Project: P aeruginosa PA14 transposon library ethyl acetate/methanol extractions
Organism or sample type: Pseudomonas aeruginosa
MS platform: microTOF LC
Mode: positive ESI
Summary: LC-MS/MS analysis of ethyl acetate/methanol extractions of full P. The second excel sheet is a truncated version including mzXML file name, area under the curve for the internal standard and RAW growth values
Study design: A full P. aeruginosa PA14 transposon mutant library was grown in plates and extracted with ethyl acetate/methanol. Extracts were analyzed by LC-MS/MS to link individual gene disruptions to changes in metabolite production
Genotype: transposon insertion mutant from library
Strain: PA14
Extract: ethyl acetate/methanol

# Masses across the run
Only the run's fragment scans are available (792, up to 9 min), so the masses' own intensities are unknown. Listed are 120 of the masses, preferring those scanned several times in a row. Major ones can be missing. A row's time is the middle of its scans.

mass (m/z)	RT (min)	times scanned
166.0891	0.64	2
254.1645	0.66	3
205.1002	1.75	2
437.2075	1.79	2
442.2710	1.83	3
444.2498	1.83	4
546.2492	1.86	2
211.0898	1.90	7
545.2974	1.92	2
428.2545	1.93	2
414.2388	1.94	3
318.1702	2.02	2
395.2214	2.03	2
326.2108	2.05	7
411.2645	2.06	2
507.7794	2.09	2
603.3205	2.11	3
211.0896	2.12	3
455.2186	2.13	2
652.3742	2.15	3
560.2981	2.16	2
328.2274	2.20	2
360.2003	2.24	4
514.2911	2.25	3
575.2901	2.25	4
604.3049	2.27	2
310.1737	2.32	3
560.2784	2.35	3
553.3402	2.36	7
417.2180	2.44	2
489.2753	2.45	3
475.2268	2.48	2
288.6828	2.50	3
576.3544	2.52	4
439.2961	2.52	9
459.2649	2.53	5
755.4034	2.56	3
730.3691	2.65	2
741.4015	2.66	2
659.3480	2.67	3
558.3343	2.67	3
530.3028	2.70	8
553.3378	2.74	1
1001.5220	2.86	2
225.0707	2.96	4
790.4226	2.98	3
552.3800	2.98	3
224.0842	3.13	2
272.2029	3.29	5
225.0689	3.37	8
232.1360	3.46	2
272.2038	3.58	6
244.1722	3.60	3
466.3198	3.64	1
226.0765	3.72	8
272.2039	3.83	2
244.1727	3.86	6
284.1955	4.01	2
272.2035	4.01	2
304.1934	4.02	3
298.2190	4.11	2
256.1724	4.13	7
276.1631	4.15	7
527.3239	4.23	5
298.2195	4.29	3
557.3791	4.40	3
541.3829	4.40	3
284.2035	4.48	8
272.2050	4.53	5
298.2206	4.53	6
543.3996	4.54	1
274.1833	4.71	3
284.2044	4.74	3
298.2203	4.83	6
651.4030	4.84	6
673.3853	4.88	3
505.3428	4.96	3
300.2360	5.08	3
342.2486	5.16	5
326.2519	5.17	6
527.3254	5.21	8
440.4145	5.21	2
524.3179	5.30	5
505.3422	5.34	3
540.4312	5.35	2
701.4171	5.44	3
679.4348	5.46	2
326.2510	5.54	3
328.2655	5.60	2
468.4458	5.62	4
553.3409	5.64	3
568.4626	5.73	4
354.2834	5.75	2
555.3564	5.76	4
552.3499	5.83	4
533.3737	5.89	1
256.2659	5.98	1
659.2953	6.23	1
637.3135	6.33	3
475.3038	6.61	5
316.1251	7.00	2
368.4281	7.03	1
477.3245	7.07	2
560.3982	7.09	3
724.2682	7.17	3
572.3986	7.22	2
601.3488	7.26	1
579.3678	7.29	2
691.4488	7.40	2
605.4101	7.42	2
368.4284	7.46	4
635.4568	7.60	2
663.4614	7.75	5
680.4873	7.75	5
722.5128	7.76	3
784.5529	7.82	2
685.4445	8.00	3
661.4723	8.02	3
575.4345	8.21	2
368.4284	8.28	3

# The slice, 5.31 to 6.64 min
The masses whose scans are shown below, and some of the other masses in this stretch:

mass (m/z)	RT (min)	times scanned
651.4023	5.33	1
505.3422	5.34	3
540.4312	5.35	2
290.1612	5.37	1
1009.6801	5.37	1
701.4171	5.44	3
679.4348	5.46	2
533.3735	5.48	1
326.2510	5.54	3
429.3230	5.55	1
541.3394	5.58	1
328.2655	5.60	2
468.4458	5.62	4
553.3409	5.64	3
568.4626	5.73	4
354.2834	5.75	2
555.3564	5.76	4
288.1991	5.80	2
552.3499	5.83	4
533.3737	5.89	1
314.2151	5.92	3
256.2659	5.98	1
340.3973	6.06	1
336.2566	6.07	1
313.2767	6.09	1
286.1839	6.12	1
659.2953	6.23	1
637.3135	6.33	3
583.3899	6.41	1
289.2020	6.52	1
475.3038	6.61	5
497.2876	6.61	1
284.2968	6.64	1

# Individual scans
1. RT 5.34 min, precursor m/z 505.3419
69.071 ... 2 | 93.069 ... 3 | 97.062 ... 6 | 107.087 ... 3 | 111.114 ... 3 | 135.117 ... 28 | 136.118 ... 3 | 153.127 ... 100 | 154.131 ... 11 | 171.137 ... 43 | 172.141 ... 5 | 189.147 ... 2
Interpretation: [M+H]+ of C26H48O9; probably Rha-C10-C10, CCCCCCCC(CC(=O)O)OC(=O)CC(CCCCCCC)OC1OC(C)C(O)C(O)C1O or a near isomer.
Assigned peaks:
171.137 C10H19O2+
153.127 C10H17O+
135.117 C10H15+

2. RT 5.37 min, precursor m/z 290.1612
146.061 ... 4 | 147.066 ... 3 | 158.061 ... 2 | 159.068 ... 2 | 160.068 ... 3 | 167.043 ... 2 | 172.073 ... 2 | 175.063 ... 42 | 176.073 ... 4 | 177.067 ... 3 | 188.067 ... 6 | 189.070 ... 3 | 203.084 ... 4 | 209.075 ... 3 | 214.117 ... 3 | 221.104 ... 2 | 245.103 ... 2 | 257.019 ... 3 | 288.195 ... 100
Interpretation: Reads as calcium adduct ion (CaC13H29NOCl+).

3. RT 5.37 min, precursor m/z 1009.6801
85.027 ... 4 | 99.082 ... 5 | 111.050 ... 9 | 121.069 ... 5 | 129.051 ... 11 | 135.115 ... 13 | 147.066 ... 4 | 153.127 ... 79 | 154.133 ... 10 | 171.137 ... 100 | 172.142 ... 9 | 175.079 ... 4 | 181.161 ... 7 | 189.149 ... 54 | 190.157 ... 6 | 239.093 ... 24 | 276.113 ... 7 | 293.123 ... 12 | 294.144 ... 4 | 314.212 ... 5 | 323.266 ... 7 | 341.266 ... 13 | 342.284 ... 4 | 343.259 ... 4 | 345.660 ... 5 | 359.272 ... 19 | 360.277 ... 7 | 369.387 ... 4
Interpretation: Comes out with scan 1, and together they fit one molecule, C26H48O9, as [M+H]+ there and [2M+H]+ here. [2M+H]+ of C26H48O9; a weak lead is Rha-C10-C10, CCCCCCCC(CC(=O)O)OC(=O)CC(CCCCCCC)OC1OC(C)C(O)C(O)C1O or something close to it. Another ion of the same compound would help confirm this.
Assigned peaks:
359.272 C27H35+
341.266 C20H37O4+
293.123 C12H21O8+
239.093 C12H15O5+
189.149 C10H21O3+
171.137 C10H19O2+
153.127 C10H17O+
99.082 C6H11O+
85.027 C4H5O2+

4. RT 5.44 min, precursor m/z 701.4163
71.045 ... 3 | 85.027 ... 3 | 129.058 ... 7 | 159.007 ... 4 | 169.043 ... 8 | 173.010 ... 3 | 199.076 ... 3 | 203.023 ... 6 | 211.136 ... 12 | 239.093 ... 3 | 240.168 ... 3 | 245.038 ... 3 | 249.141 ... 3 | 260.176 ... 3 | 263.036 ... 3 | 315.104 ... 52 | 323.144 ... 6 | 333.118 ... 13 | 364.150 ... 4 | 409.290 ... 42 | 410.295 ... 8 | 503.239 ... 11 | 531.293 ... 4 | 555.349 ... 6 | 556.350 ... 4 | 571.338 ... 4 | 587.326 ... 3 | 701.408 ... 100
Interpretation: Likely formula C34H62O13 ([M+Na]+, ion C34H62NaO13+). A better scan would help confirm this.
Structure candidates for C34H62O13 [M+Na]+, most likely first:
CCCCCCCCCC(CC(=O)O)OC(=O)CC(CCCCCCC)OC1OC(C)C(O)C(O)C1OC1OC(C)C(O)C(O)C1O: 27%
something else: 73%
Assigned peaks:
701.408 precursor
571.338 C26H51O13+ loss of C8H11Na
555.349 C28H52NaO9+ loss of C6H10O4
409.290 C22H42NaO5+
239.093 C12H15O5+
199.076 C13H11O2+

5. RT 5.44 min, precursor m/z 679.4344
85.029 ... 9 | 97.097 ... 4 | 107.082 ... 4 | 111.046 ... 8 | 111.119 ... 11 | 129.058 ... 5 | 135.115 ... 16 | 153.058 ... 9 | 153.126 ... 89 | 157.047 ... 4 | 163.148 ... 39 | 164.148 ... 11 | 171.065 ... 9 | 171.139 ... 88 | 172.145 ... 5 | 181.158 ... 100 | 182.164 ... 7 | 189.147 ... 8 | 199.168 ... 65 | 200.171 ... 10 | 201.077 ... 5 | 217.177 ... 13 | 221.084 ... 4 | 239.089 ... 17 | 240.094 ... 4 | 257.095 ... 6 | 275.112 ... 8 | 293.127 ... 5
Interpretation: Appears at about the same time as scan 4, and the two masses fit one molecule, C34H62O13, as [M+Na]+ there and [M+H]+ here. [M+H]+ of C34H62O13; a weak lead is CCCCCCCCCC(CC(=O)OC(CCCCCCC)CC(=O)O)OC1OC(C)C(O)C(O)C1OC1OC(C)C(O)C(O)C1O or something close to it. Class: Fatty Acyls.
Structure candidates for C34H62O13 [M+H]+, most likely first:
CCCCCCCCCC(CC(=O)OC(CCCCCCC)CC(=O)O)OC1OC(C)C(O)C(O)C1OC1OC(C)C(O)C(O)C1O: 18%
CCCCCCCCCC(CC(=O)O)OC(=O)CC(CCCCCCC)OC1OC(C)C(O)C(O)C1OC1OC(C)C(O)C(O)C1O: 14%
something else: 68%
Assigned peaks:
275.112 C12H19O7+
257.095 C19H13O+
239.089 C12H15O5+
217.177 C12H25O3+
201.077 C9H13O5+
199.168 C12H23O2+
189.147 C10H21O3+
181.158 C12H21O+
171.139 C10H19O2+
171.065 C8H11O4+
163.148 C12H19+
153.126 C10H17O+
111.119 C8H15+
111.046 C6H7O2+
85.029 C4H5O2+

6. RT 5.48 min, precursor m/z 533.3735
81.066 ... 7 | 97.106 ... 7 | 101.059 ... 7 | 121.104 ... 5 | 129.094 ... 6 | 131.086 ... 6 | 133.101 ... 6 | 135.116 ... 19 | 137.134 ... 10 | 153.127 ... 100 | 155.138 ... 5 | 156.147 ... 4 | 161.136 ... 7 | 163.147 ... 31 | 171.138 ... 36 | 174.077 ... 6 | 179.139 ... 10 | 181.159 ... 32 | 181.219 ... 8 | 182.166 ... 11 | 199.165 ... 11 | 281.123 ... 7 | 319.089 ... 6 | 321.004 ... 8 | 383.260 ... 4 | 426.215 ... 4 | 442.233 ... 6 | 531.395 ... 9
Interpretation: Best ion formula, uncertain: C28H53O9+.
Structure candidates for C28H52O9 [M+H]+, most likely first:
CCCCCCCCCC(CC(=O)O)OC(=O)CC(CCCCCCC)OC1OC(C)C(O)C(O)C1O: 22%
CCCCCCCCCC(CC(=O)OC(CCCCCCC)CC(=O)O)OC1OC(C)C(O)C(O)C1O: 18%
something else: 60%
Assigned peaks:
383.260 C18H39O8+ loss of C10H14O
281.123 C11H21O8+
181.159 C12H21O+
171.138 C10H19O2+
163.147 C12H19+
153.127 C10H17O+
137.134 C10H17+
135.116 C10H15+
133.101 C10H13+
131.086 C10H11+
101.059 C5H9O2+

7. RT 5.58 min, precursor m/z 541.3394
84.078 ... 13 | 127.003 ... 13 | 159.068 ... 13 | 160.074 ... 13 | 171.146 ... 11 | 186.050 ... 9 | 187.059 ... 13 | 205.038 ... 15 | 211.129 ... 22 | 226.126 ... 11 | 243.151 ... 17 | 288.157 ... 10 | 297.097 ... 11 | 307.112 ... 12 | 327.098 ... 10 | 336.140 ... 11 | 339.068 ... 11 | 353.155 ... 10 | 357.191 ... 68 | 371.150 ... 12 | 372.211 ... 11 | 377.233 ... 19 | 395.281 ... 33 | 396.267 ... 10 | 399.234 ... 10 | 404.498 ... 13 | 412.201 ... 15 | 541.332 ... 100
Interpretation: Likely formula C27H50O9 ([M+Na]+, ion C27H50NaO9+). A better scan would help confirm this.
Structure candidates for C27H50O9 [M+Na]+, most likely first:
CCCCCCCCC(CC(=O)O)OC(=O)CC(CCCCCCC)OC1OC(C)C(O)C(O)C1O (in silico): 10%
CCCCCCCC(CC(=O)OC)OC(=O)CC(CCCCCCC)OC1OC(C)C(O)C(O)C1O (in silico): 4%
something else: 86%
Assigned peaks:
541.332 precursor
377.233 C20H34NaO5+ loss of C7H16O4
353.155 C16H26NaO7+ loss of C11H24O2
211.129 C10H20NaO3+
127.003 C5H3O4+

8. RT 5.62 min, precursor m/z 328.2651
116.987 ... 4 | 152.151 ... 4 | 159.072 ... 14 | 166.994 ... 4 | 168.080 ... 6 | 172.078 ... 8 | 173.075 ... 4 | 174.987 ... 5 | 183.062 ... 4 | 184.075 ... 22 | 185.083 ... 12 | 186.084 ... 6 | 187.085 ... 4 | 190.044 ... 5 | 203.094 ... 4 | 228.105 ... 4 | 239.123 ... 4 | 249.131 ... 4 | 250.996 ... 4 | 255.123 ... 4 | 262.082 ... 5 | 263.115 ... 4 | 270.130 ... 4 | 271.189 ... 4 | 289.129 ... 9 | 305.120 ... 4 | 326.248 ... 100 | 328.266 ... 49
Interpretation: Best ion formula, uncertain: C22H34NO+. A better scan would help confirm this.

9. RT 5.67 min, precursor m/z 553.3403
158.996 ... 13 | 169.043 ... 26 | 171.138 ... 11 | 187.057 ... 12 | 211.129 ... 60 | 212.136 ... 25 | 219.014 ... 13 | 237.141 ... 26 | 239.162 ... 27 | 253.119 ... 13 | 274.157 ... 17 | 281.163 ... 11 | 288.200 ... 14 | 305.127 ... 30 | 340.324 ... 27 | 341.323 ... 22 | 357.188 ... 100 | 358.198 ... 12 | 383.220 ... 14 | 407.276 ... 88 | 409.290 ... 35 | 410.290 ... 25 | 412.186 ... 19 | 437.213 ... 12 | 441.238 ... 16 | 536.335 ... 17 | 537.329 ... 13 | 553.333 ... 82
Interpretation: Best ion formula, uncertain: C28H50NaO9+. A better scan would help confirm this.
Assigned peaks:
553.333 precursor
437.213 C21H34NaO8+ loss of C7H16O
407.276 C22H40NaO5+ loss of C6H10O4
341.323 C25H41+
211.129 C10H20NaO3+
187.057 C6H12NaO5+
171.138 C10H19O2+

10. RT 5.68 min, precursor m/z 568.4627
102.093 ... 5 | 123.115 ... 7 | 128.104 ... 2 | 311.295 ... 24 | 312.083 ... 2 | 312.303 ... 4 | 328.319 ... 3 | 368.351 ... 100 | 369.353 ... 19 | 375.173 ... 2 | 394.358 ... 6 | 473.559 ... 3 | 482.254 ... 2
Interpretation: Likely formula C33H61NO6 ([M+H]+, ion C33H62NO6+).
Structure candidates for C33H61NO6 [M+H]+, most likely first:
CCCCCCCCCCCCCCCCCC(=O)OCCN1C(C)(C)CC(OC(=O)CCC(=O)O)CC1(C)C (in silico): 22%
something else: 78%
Assigned peaks:
368.351 C23H46NO2+
311.295 C20H39O2+
123.115 C9H15+
102.093 C5H12NO+

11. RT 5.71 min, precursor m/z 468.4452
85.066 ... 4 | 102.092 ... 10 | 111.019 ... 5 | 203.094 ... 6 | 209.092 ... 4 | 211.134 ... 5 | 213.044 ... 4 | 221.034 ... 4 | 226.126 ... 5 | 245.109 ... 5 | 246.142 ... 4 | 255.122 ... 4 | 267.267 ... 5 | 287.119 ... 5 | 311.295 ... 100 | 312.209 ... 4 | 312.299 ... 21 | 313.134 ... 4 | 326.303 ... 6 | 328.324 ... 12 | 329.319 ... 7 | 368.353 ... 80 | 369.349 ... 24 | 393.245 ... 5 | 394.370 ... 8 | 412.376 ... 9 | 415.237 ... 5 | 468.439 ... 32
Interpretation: [M+H]+ of C29H57NO3; a weak lead is CCCCCCCCCCCCCCCCCC(=O)OCCN1C(C)(C)CC(O)CC1(C)C or something close to it. Class: Fatty Acyls. A better scan would help confirm this.
Assigned peaks:
468.439 precursor
412.376 C25H50NO3+ loss of C4H8
394.370 C25H48NO2+ loss of C4H10O
369.349 C27H45+
368.353 C23H46NO2+ loss of C6H12O
328.324 C20H42NO2+ loss of C9H16O
326.303 C20H40NO2+ loss of C9H18O
311.295 C20H39O2+ loss of C9H19NO
267.267 C18H35O+
211.134 C12H19O3+
102.092 C5H12NO+
85.066 C5H9O+

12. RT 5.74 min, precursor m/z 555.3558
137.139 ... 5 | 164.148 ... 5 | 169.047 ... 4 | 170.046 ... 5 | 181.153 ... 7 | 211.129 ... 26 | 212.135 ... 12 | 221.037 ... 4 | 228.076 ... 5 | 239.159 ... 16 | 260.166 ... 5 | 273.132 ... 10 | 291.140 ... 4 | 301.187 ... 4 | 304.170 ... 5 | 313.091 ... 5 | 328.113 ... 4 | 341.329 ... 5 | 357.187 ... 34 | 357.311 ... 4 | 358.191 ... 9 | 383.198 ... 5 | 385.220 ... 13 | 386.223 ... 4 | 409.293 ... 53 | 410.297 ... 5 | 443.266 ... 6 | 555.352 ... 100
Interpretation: [M+Na]+ of C28H52O9; a weak lead is CCCCCCCCCC(CC(=O)O)OC(=O)CC(CCCCCCC)OC1OC(C)C(O)C(O)C1O or something close to it.
Structure candidates for C28H52O9 [M+Na]+, most likely first:
CCCCCCCCCC(CC(=O)O)OC(=O)CC(CCCCCCC)OC1OC(C)C(O)C(O)C1O: 41%
CCCCCCCCCC(CC(=O)OC(CCCCCCC)CC(=O)O)OC1OC(C)C(O)C(O)C1O: 14%
something else: 45%
Assigned peaks:
555.352 precursor
409.293 C22H42NaO5+ loss of C6H10O4
313.091 C12H18NaO8+
211.129 C10H20NaO3+
169.047 C6H10NaO4+

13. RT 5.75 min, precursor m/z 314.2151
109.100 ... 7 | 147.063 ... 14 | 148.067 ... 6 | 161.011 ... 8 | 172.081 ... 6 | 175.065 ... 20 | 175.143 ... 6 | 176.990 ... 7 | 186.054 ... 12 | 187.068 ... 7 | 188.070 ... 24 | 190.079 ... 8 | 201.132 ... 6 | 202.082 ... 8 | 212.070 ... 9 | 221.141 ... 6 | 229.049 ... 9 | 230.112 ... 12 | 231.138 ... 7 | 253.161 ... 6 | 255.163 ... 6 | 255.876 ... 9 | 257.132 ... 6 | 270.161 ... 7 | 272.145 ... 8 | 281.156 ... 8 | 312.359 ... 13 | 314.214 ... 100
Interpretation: Best ion formula, uncertain: C20H28NO2+. A better scan would help confirm this.

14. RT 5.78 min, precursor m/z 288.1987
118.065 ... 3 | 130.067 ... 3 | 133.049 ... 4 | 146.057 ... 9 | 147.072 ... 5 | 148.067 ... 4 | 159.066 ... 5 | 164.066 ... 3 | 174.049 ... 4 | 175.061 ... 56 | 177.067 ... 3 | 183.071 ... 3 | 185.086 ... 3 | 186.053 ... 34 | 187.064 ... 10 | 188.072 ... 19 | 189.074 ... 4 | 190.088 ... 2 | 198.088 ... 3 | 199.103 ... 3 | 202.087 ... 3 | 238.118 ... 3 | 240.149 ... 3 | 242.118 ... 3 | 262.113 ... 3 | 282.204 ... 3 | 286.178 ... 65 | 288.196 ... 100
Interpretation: Reads as calcium adduct ion (CaC17H30N+).

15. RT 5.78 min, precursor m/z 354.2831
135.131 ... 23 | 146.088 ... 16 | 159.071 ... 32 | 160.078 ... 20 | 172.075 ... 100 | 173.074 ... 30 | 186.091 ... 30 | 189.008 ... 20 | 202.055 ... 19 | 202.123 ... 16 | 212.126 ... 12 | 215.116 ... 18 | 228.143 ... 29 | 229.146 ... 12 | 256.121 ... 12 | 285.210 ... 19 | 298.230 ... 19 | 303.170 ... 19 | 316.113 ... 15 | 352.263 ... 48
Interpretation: Best ion formula, uncertain: C24H36NO+. A better scan would help confirm this.

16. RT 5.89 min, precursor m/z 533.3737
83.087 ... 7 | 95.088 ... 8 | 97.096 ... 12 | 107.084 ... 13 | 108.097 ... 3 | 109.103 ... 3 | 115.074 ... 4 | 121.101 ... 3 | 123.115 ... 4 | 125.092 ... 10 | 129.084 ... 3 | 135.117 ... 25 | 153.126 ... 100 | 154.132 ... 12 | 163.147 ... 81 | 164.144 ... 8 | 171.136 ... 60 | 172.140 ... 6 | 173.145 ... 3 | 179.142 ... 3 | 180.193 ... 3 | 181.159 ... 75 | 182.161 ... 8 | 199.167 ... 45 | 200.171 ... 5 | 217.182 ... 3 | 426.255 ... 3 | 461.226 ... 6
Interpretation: [M+H]+ of C28H52O9; a weak lead is CCCCCCCCCC(CC(=O)OC(CCCCCCC)CC(=O)O)OC1OC(C)C(O)C(O)C1O or something close to it. Class: Fatty Acyls.
Structure candidates for C28H52O9 [M+H]+, most likely first:
CCCCCCCCCC(CC(=O)OC(CCCCCCC)CC(=O)O)OC1OC(C)C(O)C(O)C1O: 26%
CCCCCCCCCC(CC(=O)O)OC(=O)CC(CCCCCCC)OC1OC(C)C(O)C(O)C1O: 18%
something else: 56%
Assigned peaks:
181.159 C12H21O+
171.136 C10H19O2+
163.147 C12H19+
153.126 C10H17O+
135.117 C10H15+
115.074 C6H11O2+
107.084 C8H11+
83.087 C6H11+

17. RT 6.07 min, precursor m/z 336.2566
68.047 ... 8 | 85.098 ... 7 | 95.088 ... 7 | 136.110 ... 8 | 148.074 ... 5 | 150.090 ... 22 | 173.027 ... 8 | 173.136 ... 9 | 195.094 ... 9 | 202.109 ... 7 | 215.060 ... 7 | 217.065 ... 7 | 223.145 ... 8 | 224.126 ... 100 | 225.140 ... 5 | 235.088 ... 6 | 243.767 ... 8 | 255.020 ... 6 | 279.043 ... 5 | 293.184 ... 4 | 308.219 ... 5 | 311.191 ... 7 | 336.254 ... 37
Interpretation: Best ion formula, uncertain: C20H34NO3+.
Assigned peaks:
336.254 precursor
308.219 C18H30NO3+ loss of C2H4
224.126 C12H18NO3+ loss of C8H16
150.090 C9H12NO+ loss of C11H22O2
148.074 C9H10NO+ loss of C11H24O2
136.110 C9H14N+

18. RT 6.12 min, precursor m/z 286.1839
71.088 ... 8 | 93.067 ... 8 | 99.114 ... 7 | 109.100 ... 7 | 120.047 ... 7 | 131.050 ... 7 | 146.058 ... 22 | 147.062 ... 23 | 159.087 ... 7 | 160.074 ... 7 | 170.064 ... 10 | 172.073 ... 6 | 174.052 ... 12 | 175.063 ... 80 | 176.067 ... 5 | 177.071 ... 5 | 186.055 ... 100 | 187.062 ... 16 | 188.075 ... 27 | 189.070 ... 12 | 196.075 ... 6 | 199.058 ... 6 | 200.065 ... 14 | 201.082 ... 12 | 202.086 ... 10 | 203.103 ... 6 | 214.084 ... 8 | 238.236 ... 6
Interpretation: Likely formula C18H23NO2 ([M+H]+, ion C18H24NO2+). A better scan would help confirm this.
Structure candidates for C18H23NO2 [M+H]+, most likely first:
1-hydroxy-2-(non-1-en-1-yl)quinolin-4-one, CCCCCCCC=Cc1cc(=O)c2ccccc2n1O: 28%
something else: 72%
Assigned peaks:
214.084 C13H12NO2+ loss of C5H12
202.086 C12H12NO2+ loss of C6H12
186.055 C11H8NO2+ loss of C7H16
160.074 C10H10NO+ loss of C8H14O
131.050 C9H7O+ loss of C9H17NO
109.100 C8H13+ loss of C10H11NO2

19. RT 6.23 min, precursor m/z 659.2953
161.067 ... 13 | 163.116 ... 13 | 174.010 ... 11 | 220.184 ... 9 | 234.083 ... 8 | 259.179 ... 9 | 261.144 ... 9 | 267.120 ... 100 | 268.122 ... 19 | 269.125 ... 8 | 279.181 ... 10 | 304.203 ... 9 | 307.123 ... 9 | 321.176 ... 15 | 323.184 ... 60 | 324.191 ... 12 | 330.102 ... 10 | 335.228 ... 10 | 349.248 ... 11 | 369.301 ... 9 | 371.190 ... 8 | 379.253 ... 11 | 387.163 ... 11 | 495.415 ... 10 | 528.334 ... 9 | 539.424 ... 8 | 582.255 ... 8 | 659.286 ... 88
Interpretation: Best ion formula, uncertain: C33H50NaO8P2+. Another ion of the same compound would help confirm this.
Assigned peaks:
659.286 precursor
261.144 C14H22NaO3+

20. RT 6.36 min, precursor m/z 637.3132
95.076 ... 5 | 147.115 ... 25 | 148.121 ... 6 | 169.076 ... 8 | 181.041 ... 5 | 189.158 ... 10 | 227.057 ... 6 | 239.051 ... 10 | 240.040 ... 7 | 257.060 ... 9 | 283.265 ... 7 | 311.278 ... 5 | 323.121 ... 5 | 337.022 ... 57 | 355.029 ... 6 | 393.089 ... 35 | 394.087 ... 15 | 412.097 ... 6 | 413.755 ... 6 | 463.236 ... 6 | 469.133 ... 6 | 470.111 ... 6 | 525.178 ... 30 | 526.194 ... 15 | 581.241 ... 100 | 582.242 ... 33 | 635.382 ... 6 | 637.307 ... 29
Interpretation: Best ion formula, uncertain: C33H51O8P2+. A better scan would help confirm this.
Structure candidates for C33H50O8P2 [M+H]+, most likely first:
CC(C)(C)c1ccc(OP2(=O)OCC3(CO2)COP(=O)(Oc2ccc(C(C)(C)C)cc2C(C)(C)C)OC3)c(C(C)(C)C)c1: 34%
something else: 66%
Assigned peaks:
637.307 precursor
581.241 C29H43O8P2+ loss of C4H8
525.178 C25H35O8P2+ loss of C8H16
393.089 C15H23O8P2+
283.265 C18H35O2+
147.115 C11H15+

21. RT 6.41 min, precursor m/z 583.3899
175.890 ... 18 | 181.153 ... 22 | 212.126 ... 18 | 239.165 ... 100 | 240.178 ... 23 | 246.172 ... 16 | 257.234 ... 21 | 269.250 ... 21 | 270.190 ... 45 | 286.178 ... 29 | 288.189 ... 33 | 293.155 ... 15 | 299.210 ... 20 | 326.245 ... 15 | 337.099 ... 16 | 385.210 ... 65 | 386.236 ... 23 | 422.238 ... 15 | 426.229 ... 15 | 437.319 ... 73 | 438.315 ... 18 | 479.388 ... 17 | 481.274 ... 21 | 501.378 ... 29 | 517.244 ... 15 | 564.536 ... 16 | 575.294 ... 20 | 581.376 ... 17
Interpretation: Best ion formula, uncertain: C30H56NaO9+. A better scan would help confirm this.
Structure candidates for C30H56O9 [M+Na]+, most likely first:
CCCCCCCCCC(CC(=O)O)OC(=O)CC(CCCCCCCCC)OC1OC(C)C(O)C(O)C1O: 31%
something else: 69%
Assigned peaks:
481.274 C24H42NaO8+ loss of C6H14O
479.388 C26H55O7+ loss of C4HNaO2
437.319 C24H46NaO5+ loss of C6H10O4
293.155 C20H21O2+
269.250 C17H33O2+
239.165 C14H23O3+

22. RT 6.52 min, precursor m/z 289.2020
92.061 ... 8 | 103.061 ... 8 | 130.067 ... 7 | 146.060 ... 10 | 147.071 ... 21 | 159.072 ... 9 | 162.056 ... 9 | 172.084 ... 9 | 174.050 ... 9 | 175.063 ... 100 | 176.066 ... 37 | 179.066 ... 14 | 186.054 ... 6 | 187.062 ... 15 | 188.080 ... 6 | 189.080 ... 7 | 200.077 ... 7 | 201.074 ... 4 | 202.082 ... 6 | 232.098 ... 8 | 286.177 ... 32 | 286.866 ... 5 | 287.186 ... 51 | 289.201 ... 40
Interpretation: Best ion formula, uncertain: C18H26NO2+. What was isolated is the M+1 isotope of that ion.

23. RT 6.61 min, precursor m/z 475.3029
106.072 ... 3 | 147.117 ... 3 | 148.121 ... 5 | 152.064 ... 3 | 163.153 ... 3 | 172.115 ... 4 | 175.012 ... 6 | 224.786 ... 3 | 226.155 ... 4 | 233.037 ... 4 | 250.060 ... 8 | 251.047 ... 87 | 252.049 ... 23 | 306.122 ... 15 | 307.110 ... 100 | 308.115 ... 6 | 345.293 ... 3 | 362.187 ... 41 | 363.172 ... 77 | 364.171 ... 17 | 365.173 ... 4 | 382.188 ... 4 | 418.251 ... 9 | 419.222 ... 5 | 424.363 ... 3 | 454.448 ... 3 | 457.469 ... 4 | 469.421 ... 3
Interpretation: [M+H]+ of C28H43O4P; best candidate, uncertain: bis(2,4-ditert-butylphenyl) hydrogen phosphate, CC(C)(C)c1ccc(OP(=O)(O)Oc2ccc(C(C)(C)C)cc2C(C)(C)C)c(C(C)(C)C)c1.
Structure candidates for C28H43O4P [M+H]+, most likely first:
bis(2,4-ditert-butylphenyl) hydrogen phosphate, CC(C)(C)c1ccc(OP(=O)(O)Oc2ccc(C(C)(C)C)cc2C(C)(C)C)c(C(C)(C)C)c1: 68%
something else: 32%
Assigned peaks:
363.172 C20H28O4P+ loss of C8H16
307.110 C16H20O4P+ loss of C12H24

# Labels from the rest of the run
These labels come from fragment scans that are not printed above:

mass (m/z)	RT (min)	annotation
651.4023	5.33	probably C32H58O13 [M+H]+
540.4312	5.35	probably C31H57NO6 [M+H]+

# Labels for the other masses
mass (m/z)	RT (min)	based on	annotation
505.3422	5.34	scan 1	likely Rha-C10-C10 or an isomer, C26H48O9 [M+H]+
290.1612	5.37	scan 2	probably a calcium adduct ion
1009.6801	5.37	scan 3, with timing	probably [2M+H]+ of the molecule that gives 505.3422 (likely Rha-C10-C10 or an isomer)
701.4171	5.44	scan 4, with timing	probably [M+Na]+ of the molecule that gives 679.4348 (C34H62O13)
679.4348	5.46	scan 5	tentatively CCCCCCCCCC(CC(=O)OC(CCCCCCC)CC(=O)O)OC1OC(C)C(O)C(O)C1OC1OC(C)C(O)C(O)C1O or an isomer, C34H62O13 [M+H]+
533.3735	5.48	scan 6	tentatively C28H53O9+
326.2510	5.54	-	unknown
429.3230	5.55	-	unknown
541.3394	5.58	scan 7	probably C27H50O9 [M+Na]+
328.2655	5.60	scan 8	tentatively C22H34NO+
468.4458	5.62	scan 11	tentatively CCCCCCCCCCCCCCCCCC(=O)OCCN1C(C)(C)CC(O)CC1(C)C or an isomer, C29H57NO3 [M+H]+, usually a lab contaminant
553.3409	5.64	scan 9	tentatively C28H50NaO9+
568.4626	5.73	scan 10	probably C33H61NO6 [M+H]+
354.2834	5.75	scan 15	tentatively C24H36NO+
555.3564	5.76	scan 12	tentatively CCCCCCCCCC(CC(=O)O)OC(=O)CC(CCCCCCC)OC1OC(C)C(O)C(O)C1O or an isomer, C28H52O9 [M+Na]+
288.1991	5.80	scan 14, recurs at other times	probably a calcium adduct ion (perhaps background, or a peak's tail)
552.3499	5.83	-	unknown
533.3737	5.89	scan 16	tentatively CCCCCCCCCC(CC(=O)OC(CCCCCCC)CC(=O)O)OC1OC(C)C(O)C(O)C1O or an isomer, C28H52O9 [M+H]+
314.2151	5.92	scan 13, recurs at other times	tentatively C20H28NO2+ (perhaps background, or a peak's tail)
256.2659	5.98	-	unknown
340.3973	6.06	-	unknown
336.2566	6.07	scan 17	tentatively C20H34NO3+
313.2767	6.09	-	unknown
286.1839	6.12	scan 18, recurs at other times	probably C18H23NO2 [M+H]+ (perhaps background, or a peak's tail)
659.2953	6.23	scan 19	tentatively C33H50NaO8P2+
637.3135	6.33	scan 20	tentatively C33H51O8P2+
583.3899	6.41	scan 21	tentatively C30H56NaO9+
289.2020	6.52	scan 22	perhaps an isotope peak of C18H26NO2+
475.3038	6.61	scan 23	tentatively bis(2,4-ditert-butylphenyl) hydrogen phosphate, C28H43O4P [M+H]+, usually a lab contaminant
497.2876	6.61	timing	probably [M+Na]+ of the molecule that gives 475.3038 (C28H43O4P), usually a lab contaminant
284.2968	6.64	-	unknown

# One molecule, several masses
- At 5.34 min, 2 masses probably come from one molecule, likely Rha-C10-C10 or an isomer (C26H48O9): 505.3422 [M+H]+ and 1009.6801 [2M+H]+.
- At 5.46 min, 2 masses probably come from one molecule, tentatively CCCCCCCCCC(CC(=O)OC(CCCCCCC)CC(=O)O)OC1OC(C)C(O)C(O)C1OC1OC(C)C(O)C(O)C1O or an isomer (C34H62O13): 679.4348 [M+H]+ and 701.4171 [M+Na]+.
- At 6.61 min, 2 masses probably come from one molecule, tentatively bis(2,4-ditert-butylphenyl) hydrogen phosphate (C28H43O4P), usually a lab contaminant: 475.3038 [M+H]+ and 497.2876 [M+Na]+.